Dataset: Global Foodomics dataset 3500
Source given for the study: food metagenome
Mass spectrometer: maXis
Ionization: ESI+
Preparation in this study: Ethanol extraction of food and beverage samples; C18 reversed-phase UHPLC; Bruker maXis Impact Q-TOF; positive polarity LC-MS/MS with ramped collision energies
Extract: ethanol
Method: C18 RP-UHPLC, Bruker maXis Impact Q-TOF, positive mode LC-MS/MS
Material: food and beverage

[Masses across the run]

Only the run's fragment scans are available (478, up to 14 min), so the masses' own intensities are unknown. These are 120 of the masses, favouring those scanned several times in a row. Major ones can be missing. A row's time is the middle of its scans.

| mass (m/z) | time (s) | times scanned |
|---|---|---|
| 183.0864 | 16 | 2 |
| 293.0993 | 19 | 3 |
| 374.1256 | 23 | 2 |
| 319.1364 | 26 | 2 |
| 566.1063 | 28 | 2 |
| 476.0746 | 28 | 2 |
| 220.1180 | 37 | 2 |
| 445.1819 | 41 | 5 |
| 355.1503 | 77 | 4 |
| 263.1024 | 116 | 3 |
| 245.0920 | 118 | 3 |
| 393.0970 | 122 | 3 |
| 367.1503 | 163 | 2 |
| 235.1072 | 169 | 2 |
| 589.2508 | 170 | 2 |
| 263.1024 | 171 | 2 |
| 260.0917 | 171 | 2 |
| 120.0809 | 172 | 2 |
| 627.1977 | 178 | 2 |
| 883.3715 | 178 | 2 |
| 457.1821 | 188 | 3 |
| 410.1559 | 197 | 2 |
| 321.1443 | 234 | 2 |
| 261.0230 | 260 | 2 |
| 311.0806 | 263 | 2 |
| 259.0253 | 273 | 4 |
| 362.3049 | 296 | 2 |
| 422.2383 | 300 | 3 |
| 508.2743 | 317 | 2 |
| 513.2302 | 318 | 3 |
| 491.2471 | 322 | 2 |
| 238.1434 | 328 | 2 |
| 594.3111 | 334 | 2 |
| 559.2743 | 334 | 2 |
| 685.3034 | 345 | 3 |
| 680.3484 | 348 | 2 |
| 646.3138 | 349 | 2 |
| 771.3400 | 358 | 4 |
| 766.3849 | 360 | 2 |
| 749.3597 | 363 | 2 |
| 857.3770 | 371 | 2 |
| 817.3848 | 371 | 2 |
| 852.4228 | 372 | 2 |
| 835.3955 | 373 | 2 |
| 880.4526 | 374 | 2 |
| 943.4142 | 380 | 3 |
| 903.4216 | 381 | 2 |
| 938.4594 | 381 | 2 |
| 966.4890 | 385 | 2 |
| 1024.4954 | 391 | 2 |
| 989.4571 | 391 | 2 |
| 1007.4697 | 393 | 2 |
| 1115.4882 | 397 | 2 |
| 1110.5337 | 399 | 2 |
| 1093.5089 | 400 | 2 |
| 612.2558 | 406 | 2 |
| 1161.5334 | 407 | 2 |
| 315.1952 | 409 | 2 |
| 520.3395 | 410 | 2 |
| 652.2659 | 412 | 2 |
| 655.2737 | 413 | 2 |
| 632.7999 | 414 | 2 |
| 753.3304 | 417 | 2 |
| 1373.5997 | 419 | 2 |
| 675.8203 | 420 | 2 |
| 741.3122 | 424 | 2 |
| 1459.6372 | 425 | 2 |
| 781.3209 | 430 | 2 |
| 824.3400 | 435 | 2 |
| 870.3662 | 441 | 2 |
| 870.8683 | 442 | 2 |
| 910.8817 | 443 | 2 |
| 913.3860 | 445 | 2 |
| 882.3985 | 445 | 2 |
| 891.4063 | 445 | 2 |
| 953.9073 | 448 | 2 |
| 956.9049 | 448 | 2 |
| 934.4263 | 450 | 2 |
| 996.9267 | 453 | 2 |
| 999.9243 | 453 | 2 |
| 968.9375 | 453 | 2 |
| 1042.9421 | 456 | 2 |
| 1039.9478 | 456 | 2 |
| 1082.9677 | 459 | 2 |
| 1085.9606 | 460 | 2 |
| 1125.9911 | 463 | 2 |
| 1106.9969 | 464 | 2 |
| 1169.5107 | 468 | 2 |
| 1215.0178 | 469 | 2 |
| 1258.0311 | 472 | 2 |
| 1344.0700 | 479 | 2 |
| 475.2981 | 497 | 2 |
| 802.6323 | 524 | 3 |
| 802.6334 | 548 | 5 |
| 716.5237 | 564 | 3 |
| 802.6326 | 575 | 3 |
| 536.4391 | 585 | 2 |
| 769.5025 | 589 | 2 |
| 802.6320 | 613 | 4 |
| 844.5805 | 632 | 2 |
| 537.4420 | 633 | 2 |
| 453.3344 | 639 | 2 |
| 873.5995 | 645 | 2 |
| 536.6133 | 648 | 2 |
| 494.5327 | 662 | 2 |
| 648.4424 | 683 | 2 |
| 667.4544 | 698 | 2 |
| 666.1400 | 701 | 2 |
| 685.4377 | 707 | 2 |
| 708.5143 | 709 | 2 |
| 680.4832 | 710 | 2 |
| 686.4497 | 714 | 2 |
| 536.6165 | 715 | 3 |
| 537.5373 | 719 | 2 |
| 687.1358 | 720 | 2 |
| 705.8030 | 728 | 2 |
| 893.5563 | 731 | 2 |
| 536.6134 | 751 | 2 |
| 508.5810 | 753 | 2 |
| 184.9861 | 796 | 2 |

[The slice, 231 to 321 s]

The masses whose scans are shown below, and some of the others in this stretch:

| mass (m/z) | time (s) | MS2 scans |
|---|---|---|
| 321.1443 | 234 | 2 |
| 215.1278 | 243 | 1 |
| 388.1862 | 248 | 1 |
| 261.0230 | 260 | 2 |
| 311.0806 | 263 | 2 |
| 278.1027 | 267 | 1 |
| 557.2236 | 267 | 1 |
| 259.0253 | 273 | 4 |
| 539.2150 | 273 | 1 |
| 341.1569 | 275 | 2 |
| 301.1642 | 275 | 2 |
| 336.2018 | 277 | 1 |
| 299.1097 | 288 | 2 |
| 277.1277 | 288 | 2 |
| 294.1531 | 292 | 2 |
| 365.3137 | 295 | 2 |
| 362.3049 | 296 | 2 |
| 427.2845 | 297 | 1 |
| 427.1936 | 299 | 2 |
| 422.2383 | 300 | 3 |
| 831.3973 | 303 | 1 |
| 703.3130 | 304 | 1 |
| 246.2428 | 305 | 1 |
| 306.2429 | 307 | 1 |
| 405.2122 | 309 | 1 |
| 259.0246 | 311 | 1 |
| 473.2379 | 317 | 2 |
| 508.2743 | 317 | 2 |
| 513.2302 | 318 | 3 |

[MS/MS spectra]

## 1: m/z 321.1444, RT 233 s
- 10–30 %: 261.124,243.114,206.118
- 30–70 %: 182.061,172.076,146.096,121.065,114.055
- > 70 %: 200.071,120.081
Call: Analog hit: Aspartame | COC(=O)C(Cc1ccccc1)NC(=O)C(N)CC(=O)O | [M+H]+ | delta +26.0157 | +C2H2. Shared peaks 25, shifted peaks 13. Likely C16H20N2O5, observed as [M+H]+. Probably C2H2 more (two carbons and a double bond); the site is not known. The formula is firmer than the structure.
Assigned peaks: 261.124 C14H17N2O3+ loss of C2H4O2; 243.114 C14H15N2O2+ loss of C2H6O3; 206.118 C12H16NO2+ loss of C4H5NO3; 200.071 C12H10NO2+ loss of C4H11NO3; 172.076 C11H10NO+ loss of C5H11NO4; 146.096 C10H12N+ loss of C6H9NO5; 121.065 C8H9O+; 120.081 C8H10N+; 114.055 C5H8NO2+

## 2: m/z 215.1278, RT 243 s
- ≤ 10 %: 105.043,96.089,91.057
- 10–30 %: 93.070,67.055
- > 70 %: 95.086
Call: Likely formula C11H18O4 ([M+H]+, ion C11H19O4+). (p = 0.86).
Possible structures for C11H18O4 [M+H]+ (probability): [2-(acetyloxymethyl)cyclopentyl]methyl acetate, CC(=O)OCC1CCCC1COC(C)=O (0.10); [1-(acetyloxymethyl)cyclopentyl]methyl acetate, CC(=O)OCC1(COC(C)=O)CCCC1 (0.06); [(1R,2R)-2-acetyloxycycloheptyl] acetate, CC(=O)OC1CCCCCC1OC(C)=O (0.03); something else (0.81)
Assigned peaks: 95.086 C7H11+ loss of C4H8O4; 93.070 C7H9+ loss of C4H10O4

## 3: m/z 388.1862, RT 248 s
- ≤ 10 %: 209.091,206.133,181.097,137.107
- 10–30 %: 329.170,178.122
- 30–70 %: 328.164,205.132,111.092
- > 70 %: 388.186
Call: Precursor loses C2H4O2 to 328.164. Small ions: 137.107 C8H13N2+, 111.092 C6H11N2+. No formula scored well. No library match.

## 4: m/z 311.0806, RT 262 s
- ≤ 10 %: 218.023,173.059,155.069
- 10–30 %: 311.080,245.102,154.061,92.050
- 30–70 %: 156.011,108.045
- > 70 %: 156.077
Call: Likely Sulfadimethoxine, COc1cc(NS(=O)(=O)c2ccc(N)cc2)nc(OC)n1 (C12H14N4O4S, [M+H]+). (p = 0.79). Class: Benzene and substituted derivatives.
Possible structures for C12H14N4O4S [M+H]+ (probability): Sulfadimethoxine, COc1cc(NS(=O)(=O)c2ccc(N)cc2)nc(OC)n1 (0.79); sulphamoprine, COc1cc(OC)nc(NS(=O)(=O)c2ccc(N)cc2)n1 (0.09); Sulfadoxine, COc1ncnc(NS(=O)(=O)c2ccc(N)cc2)c1OC (0.05); something else (0.07)
Assigned peaks: 311.080 C12H15N4O4S+ (precursor); 245.102 C12H13N4O2+ loss of H2O2S; 218.023 C6H8N3O4S+ (piece *S(=O)(=O)Nc1cc(OC)nc(OC)n1); 156.077 C6H10N3O2+ (piece *Nc1cc(OC)nc(OC)n1); 156.011 C6H6NO2S+ (piece *S(=O)(=O)c1ccc(N)cc1); 154.061 C6H8N3O2+ (piece *Nc1cc(OC)nc(OC)n1); 108.045 C6H6NO+; 92.050 C6H6N+ (piece *c1ccc(N)cc1)

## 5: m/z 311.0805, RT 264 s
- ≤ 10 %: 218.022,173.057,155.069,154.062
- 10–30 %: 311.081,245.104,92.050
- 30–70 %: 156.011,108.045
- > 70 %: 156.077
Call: Likely Sulfadimethoxine, COc1cc(NS(=O)(=O)c2ccc(N)cc2)nc(OC)n1 (C12H14N4O4S, [M+H]+). (p = 0.79). Class: Benzene and substituted derivatives.
Possible structures for C12H14N4O4S [M+H]+ (probability): Sulfadimethoxine, COc1cc(NS(=O)(=O)c2ccc(N)cc2)nc(OC)n1 (0.79); sulphamoprine, COc1cc(OC)nc(NS(=O)(=O)c2ccc(N)cc2)n1 (0.09); Sulfadoxine, COc1ncnc(NS(=O)(=O)c2ccc(N)cc2)c1OC (0.05); something else (0.07)
Assigned peaks: 311.081 C12H15N4O4S+ (precursor); 245.104 C12H13N4O2+ loss of H2O2S; 218.022 C6H8N3O4S+ (piece *S(=O)(=O)Nc1cc(OC)nc(OC)n1); 156.077 C6H10N3O2+ (piece *Nc1cc(OC)nc(OC)n1); 156.011 C6H6NO2S+ (piece *S(=O)(=O)c1ccc(N)cc1); 154.062 C6H8N3O2+ (piece *Nc1cc(OC)nc(OC)n1); 108.045 C6H6NO+; 92.050 C6H6N+ (piece *c1ccc(N)cc1)

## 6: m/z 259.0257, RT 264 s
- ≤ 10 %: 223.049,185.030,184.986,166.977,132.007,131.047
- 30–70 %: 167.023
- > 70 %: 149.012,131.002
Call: Likely metal adduct ion. (p = 0.82)

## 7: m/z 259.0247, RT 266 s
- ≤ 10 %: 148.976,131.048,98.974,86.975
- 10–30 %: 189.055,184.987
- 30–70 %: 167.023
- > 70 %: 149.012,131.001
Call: Likely metal adduct ion. (p = 0.82)

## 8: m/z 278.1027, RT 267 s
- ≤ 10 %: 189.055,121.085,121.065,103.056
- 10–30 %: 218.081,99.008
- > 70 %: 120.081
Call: Likely formula C14H15NO5 ([M+H]+, ion C14H16NO5+). (p = 0.97). Class: Carboxylic acids and derivatives.
Possible structures for C14H15NO5 [M+H]+ (probability): COC(=O)C(Cc1ccccc1)NC(=O)C=CC(=O)O (0.46); COC(=O)C=CC(=O)NC(Cc1ccccc1)C(=O)O (in silico) (0.04); something else (0.50)
Assigned peaks: 218.081 C12H12NO3+ loss of C2H4O2; 120.081 C8H10N+ loss of C6H6O5; 99.008 C4H3O3+ loss of C10H13NO2

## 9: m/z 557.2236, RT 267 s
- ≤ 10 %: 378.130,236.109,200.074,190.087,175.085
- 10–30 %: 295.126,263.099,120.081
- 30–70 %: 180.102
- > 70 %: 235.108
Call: Likely formula C27H32N4O9 ([M+H]+, ion C27H33N4O9+). (p = 0.99). Class: Polypeptides.
Possible structures for C27H32N4O9 [M+H]+ (probability): COC(=O)C(Cc1ccccc1)NC(=O)C(CC(=O)O)NC(=O)C(Cc1ccccc1)NC(=O)C(N)CC(=O)O (in silico) (0.15); something else (0.85)
Assigned peaks: 378.130 C17H20N3O7+ loss of C10H13NO2; 295.126 C9H19N4O7+; 263.099 C8H15N4O6+; 235.108 C12H15N2O3+; 190.087 C11H12NO2+; 180.102 C10H14NO2+; 120.081 C8H10N+

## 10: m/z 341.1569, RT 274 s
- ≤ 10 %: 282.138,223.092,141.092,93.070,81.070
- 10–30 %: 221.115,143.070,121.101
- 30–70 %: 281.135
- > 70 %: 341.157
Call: Likely formula C15H26O7 ([M+Na]+, ion C15H26NaO7+). (p = 0.96).
Assigned peaks: 341.157 C15H26NaO7+ (precursor); 221.115 C11H18NaO3+ loss of C4H8O4; 143.070 C7H11O3+ loss of C8H15NaO4; 121.101 C9H13+; 93.070 C7H9+; 81.070 C6H9+

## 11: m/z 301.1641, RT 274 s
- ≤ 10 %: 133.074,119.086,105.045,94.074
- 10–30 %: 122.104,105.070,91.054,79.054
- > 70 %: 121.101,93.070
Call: Appears at about the same time as scan 10, and the two masses fit one molecule, C15H26O7, as [M+Na]+ there and [M+H-H2O]+ here. That would make the ion C15H25O6+.
Assigned peaks: 121.101 C9H13+ loss of C6H12O6; 119.086 C9H11+ loss of C6H14O6; 105.070 C8H9+ loss of C7H16O6; 93.070 C7H9+; 91.054 C7H7+; 79.054 C6H7+

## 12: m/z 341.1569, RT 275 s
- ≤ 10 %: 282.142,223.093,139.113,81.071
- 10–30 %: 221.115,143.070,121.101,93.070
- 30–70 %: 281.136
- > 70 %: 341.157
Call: Likely formula C15H26O7 ([M+Na]+, ion C15H26NaO7+). (p = 0.96).
Assigned peaks: 341.157 C15H26NaO7+ (precursor); 281.136 C13H22NaO5+ loss of C2H4O2; 221.115 C11H18NaO3+ loss of C4H8O4; 143.070 C7H11O3+ loss of C8H15NaO4; 121.101 C9H13+; 93.070 C7H9+

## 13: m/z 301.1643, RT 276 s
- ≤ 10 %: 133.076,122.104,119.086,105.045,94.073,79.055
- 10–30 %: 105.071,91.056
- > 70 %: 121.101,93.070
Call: Appears at about the same time as scan 10, and together they fit one molecule, C15H26O7, as [M+Na]+ there and [M+H-H2O]+ here. That would make the ion C15H25O6+.
Assigned peaks: 121.101 C9H13+ loss of C6H12O6; 119.086 C9H11+ loss of C6H14O6; 105.071 C8H9+ loss of C7H16O6; 93.070 C7H9+; 79.055 C6H7+

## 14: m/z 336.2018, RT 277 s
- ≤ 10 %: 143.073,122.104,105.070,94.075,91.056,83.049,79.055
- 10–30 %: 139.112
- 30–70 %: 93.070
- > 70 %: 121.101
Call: Appears at about the same time as scan 10, and together they fit one molecule, C15H26O7, as [M+Na]+ there and [M+NH4]+ here. The ion is then C15H30NO7+.
Assigned peaks: 139.112 C9H15O+ loss of C6H15NO6; 121.101 C9H13+; 105.070 C8H9+; 93.070 C7H9+; 79.055 C6H7+

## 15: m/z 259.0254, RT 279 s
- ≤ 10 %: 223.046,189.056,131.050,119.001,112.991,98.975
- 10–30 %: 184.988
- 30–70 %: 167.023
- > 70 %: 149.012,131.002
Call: Likely metal adduct ion. (p = 0.82)

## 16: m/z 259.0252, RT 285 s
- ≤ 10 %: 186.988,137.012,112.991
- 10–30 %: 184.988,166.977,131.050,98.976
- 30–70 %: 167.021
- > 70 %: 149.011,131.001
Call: Likely metal adduct ion. (p = 0.82)

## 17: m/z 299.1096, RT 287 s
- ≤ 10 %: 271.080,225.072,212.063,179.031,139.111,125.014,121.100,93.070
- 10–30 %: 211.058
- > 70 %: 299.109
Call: Tentatively Triethyl citrate, CCOC(=O)CC(O)(CC(=O)OCC)C(=O)OCC (C12H20O7, [M+Na]+). (p = 0.64). Class: Carboxylic acids and derivatives.
Possible structures for C12H20O7 [M+Na]+ (probability): Triethyl citrate, CCOC(=O)CC(O)(CC(=O)OCC)C(=O)OCC (0.64); something else (0.36)
Assigned peaks: 299.109 C12H20NaO7+ (precursor); 271.080 C10H16NaO7+ loss of C2H4; 211.058 C8H12NaO5+ loss of C4H8O2; 179.031 C7H8NaO4+ loss of C5H12O3; 139.111 C9H15O+ loss of C3H5NaO6; 93.070 C7H9+

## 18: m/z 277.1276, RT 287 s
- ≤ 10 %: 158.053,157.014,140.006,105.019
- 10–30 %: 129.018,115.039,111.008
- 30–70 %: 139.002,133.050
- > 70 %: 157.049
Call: Elutes with scan 17, and the two masses fit one molecule, C12H20O7, as [M+Na]+ there and [M+H]+ here. C12H20O7, seen as [M+H]+. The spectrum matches Triethyl citrate, CCOC(=O)CC(O)(CC(=O)OCC)C(=O)OCC (MSI level 2). (Organic acids and derivatives > Carboxylic acids and derivatives).
Assigned peaks: 157.049 C7H9O4+ loss of C5H12O3; 133.050 C5H9O4+ loss of C7H12O3; 129.018 C5H5O4+ loss of C7H16O3; 115.039 C5H7O3+ loss of C7H14O4; 111.008 C5H3O3+; 105.019 C3H5O4+ loss of C9H16O3

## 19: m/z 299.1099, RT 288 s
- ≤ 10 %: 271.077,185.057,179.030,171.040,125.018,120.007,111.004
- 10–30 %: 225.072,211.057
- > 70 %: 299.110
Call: Elutes with scan 18, and together they fit one molecule, C12H20O7, as [M+H]+ there and [M+Na]+ here. Tentatively Triethyl citrate, CCOC(=O)CC(O)(CC(=O)OCC)C(=O)OCC (C12H20O7, [M+Na]+).

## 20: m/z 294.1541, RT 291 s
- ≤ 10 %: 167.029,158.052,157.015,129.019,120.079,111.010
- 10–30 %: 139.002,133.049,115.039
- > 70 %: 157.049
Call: Appears at about the same time as scan 18, and the two masses fit one molecule, C12H20O7, as [M+H]+ there and [M+NH4]+ here. Triethyl citrate, C12H20O7, [M+NH4]+, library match (level 2). SMILES CCOC(=O)CC(O)(CC(=O)OCC)C(=O)OCC. Compound class: Carboxylic acids and derivatives.
Assigned peaks: 157.049 C7H9O4+; 133.049 C5H9O4+ loss of C7H15NO3; 129.019 C5H5O4+; 115.039 C5H7O3+ loss of C7H17NO4

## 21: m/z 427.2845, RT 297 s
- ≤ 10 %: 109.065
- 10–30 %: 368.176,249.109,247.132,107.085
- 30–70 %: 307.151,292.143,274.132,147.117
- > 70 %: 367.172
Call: Small ions: 147.117 C11H15+, 109.065 C7H9O+, 107.085 C8H11+. No formula scored well. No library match.

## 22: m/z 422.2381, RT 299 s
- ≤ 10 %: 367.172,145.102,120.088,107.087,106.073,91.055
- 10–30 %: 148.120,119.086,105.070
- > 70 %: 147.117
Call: Likely formula C19H32O9 ([M+NH4]+, ion C19H36NO9+). (p = 0.86).
Assigned peaks: 147.117 C11H15+; 119.086 C9H11+; 105.070 C8H9+; 91.055 C7H7+

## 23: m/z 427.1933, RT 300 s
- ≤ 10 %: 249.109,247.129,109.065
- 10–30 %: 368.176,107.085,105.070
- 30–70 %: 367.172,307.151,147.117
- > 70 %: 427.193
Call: Appears at about the same time as scan 22, and together they fit one molecule, C19H32O9, as [M+NH4]+ there and [M+Na]+ here. The ion is then C19H32NaO9+.
Assigned peaks: 427.193 C19H32NaO9+ (precursor); 367.172 C17H28NaO7+ loss of C2H4O2; 307.151 C15H24NaO5+ loss of C4H8O4; 249.109 C12H18NaO4+ loss of C7H14O5; 147.117 C11H15+; 109.065 C7H9O+; 107.085 C8H11+; 105.070 C8H9+

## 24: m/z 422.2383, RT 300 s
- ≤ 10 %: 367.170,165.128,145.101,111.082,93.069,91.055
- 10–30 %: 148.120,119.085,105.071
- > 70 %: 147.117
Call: Likely formula C19H32O9 ([M+NH4]+, ion C19H36NO9+). (p = 0.86).
Assigned peaks: 147.117 C11H15+; 119.085 C9H11+; 105.071 C8H9+; 91.055 C7H7+

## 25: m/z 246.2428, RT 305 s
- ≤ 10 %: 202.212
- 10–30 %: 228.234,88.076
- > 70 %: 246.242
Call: Composition C14H32NO2+; not identified further. A better scan would help confirm this.

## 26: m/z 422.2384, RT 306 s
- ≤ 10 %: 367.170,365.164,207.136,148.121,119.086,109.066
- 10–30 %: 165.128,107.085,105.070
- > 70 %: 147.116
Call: Likely formula C19H32O9 ([M+NH4]+, ion C19H36NO9+). (p = 0.85).
Assigned peaks: 165.128 C11H17O+; 147.116 C11H15+; 119.086 C9H11+; 107.085 C8H11+; 105.070 C8H9+

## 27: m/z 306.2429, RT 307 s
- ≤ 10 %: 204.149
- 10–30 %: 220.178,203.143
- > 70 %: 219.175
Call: Composition C19H32NO2+; not identified further. (p = 1.00). Class: Benzene and substituted derivatives.
Assigned peaks: 219.175 C15H23O+ loss of C4H9NO; 203.143 C14H19O+ loss of C5H13NO

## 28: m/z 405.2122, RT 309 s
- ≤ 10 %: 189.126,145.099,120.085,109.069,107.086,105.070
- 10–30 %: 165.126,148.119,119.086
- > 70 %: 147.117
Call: Best ion formula, uncertain: C19H33O9+. This ion alone may not settle the call. (p = 0.81).
Assigned peaks: 147.117 C11H15+; 119.086 C9H11+; 107.086 C8H11+; 105.070 C8H9+

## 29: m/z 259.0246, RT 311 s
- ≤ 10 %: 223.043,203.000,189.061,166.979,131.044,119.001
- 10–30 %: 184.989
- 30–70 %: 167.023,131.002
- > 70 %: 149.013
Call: Likely metal adduct ion. (p = 0.82)

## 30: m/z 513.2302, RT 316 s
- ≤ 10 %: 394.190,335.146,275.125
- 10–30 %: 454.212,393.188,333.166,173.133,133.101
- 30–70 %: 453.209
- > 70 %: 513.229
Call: Best ion formula, uncertain: C23H38NaO11+. (p = 0.59).
Assigned peaks: 513.229 C23H38NaO11+ (precursor); 453.209 C21H34NaO9+ loss of C2H4O2; 393.188 C19H30NaO7+ loss of C4H8O4; 335.146 C16H24NaO6+ loss of C7H14O5; 275.125 C14H20NaO4+; 173.133 C13H17+; 133.101 C10H13+

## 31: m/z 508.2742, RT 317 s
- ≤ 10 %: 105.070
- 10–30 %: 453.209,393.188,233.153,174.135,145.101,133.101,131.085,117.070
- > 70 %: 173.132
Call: Small ions: 173.132 C13H17+, 145.101 C11H13+, 131.085 C10H11+, 117.070 C9H9+, 105.070 C8H9+. No formula scored well. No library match.

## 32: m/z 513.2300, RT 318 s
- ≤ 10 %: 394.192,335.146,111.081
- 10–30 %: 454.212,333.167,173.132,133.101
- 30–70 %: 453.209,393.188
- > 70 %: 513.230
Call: Best ion formula, uncertain: C23H38NaO11+. (p = 0.59).
Assigned peaks: 513.230 C23H38NaO11+ (precursor); 453.209 C21H34NaO9+ loss of C2H4O2; 393.188 C19H30NaO7+ loss of C4H8O4; 335.146 C16H24NaO6+ loss of C7H14O5; 333.167 C17H26NaO5+ loss of C6H12O6; 173.132 C13H17+; 133.101 C10H13+; 111.081 C7H11O+

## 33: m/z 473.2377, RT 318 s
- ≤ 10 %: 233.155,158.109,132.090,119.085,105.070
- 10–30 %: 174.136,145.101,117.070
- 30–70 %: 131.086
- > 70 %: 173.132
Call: Composition C23H37O10+; not identified further. (p = 0.99).
Assigned peaks: 173.132 C13H17+; 145.101 C11H13+; 131.086 C10H11+; 119.085 C9H11+; 117.070 C9H9+; 105.070 C8H9+

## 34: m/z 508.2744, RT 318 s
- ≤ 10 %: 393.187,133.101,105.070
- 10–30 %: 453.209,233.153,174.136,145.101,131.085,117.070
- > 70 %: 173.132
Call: Small ions: 173.132 C13H17+, 145.101 C11H13+, 133.101 C10H13+, 131.085 C10H11+, 117.070 C9H9+, 105.070 C8H9+. No formula scored well. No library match.

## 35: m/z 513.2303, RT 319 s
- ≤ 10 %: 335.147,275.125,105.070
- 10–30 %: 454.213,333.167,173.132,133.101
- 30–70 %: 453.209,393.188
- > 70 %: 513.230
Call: Best ion formula, uncertain: C23H38NaO11+. (p = 0.59).
Assigned peaks: 513.230 C23H38NaO11+ (precursor); 453.209 C21H34NaO9+ loss of C2H4O2; 393.188 C19H30NaO7+ loss of C4H8O4; 335.147 C16H24NaO6+ loss of C7H14O5; 333.167 C17H26NaO5+ loss of C6H12O6; 275.125 C14H20NaO4+; 173.132 C13H17+; 133.101 C10H13+; 105.070 C8H9+

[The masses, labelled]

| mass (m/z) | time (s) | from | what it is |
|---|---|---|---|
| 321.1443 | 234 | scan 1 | probably C16H20N2O5 [M+H]+ |
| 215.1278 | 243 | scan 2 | probably C11H18O4 [M+H]+ |
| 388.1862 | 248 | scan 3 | unassigned |
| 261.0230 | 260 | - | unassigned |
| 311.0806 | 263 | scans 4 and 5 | likely Sulfadimethoxine, C12H14N4O4S [M+H]+, often an added standard |
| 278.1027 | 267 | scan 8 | probably C14H15NO5 [M+H]+ |
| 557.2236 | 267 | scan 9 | probably C27H32N4O9 [M+H]+ |
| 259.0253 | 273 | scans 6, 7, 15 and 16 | probably a metal adduct ion |
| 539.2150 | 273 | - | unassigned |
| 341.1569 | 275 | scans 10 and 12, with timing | probably [M+Na]+ of the molecule that gives 336.2018 (C15H26O7) |
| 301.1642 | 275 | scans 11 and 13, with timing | probably [M+H-H2O]+ of the molecule that gives 336.2018 (C15H26O7) |
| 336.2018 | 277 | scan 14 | probably C15H26O7 [M+NH4]+ |
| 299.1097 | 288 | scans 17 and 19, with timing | probably [M+Na]+ of the molecule that gives 277.1277 (putatively Triethyl citrate), usually a lab contaminant |
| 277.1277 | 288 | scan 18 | putatively Triethyl citrate, C12H20O7 [M+H]+, usually a lab contaminant |
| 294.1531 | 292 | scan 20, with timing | probably [M+NH4]+ of the molecule that gives 277.1277 (putatively Triethyl citrate), usually a lab contaminant |
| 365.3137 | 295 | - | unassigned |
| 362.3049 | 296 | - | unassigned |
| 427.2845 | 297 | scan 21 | unassigned |
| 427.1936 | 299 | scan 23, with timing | probably [M+Na]+ of the molecule that gives 422.2383 (C19H32O9) |
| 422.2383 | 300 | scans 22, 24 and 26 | probably C19H32O9 [M+NH4]+ |
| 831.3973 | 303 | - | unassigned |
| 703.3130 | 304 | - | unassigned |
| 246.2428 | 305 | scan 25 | probably C14H32NO2+ |
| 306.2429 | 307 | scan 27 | C19H32NO2+ |
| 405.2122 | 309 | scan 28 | tentatively C19H33O9+ |
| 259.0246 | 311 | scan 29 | probably a metal adduct ion |
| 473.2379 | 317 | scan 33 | C23H37O10+ |
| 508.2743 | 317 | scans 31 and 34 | unassigned |
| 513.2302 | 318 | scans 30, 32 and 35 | tentatively C23H38NaO11+ |

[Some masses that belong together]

- At 277 s, 3 masses probably come from one molecule, C15H26O7: 336.2018 [M+NH4]+, 341.1569 [M+Na]+ and 301.1642 [M+H-H2O]+.
- At 288 s, 3 masses probably come from one molecule, putatively Triethyl citrate (C12H20O7), usually a lab contaminant: 277.1277 [M+H]+, 299.1097 [M+Na]+ and 294.1531 [M+NH4]+.
- At 300 s, 2 masses probably come from one molecule, C19H32O9: 422.2383 [M+NH4]+ and 427.1936 [M+Na]+.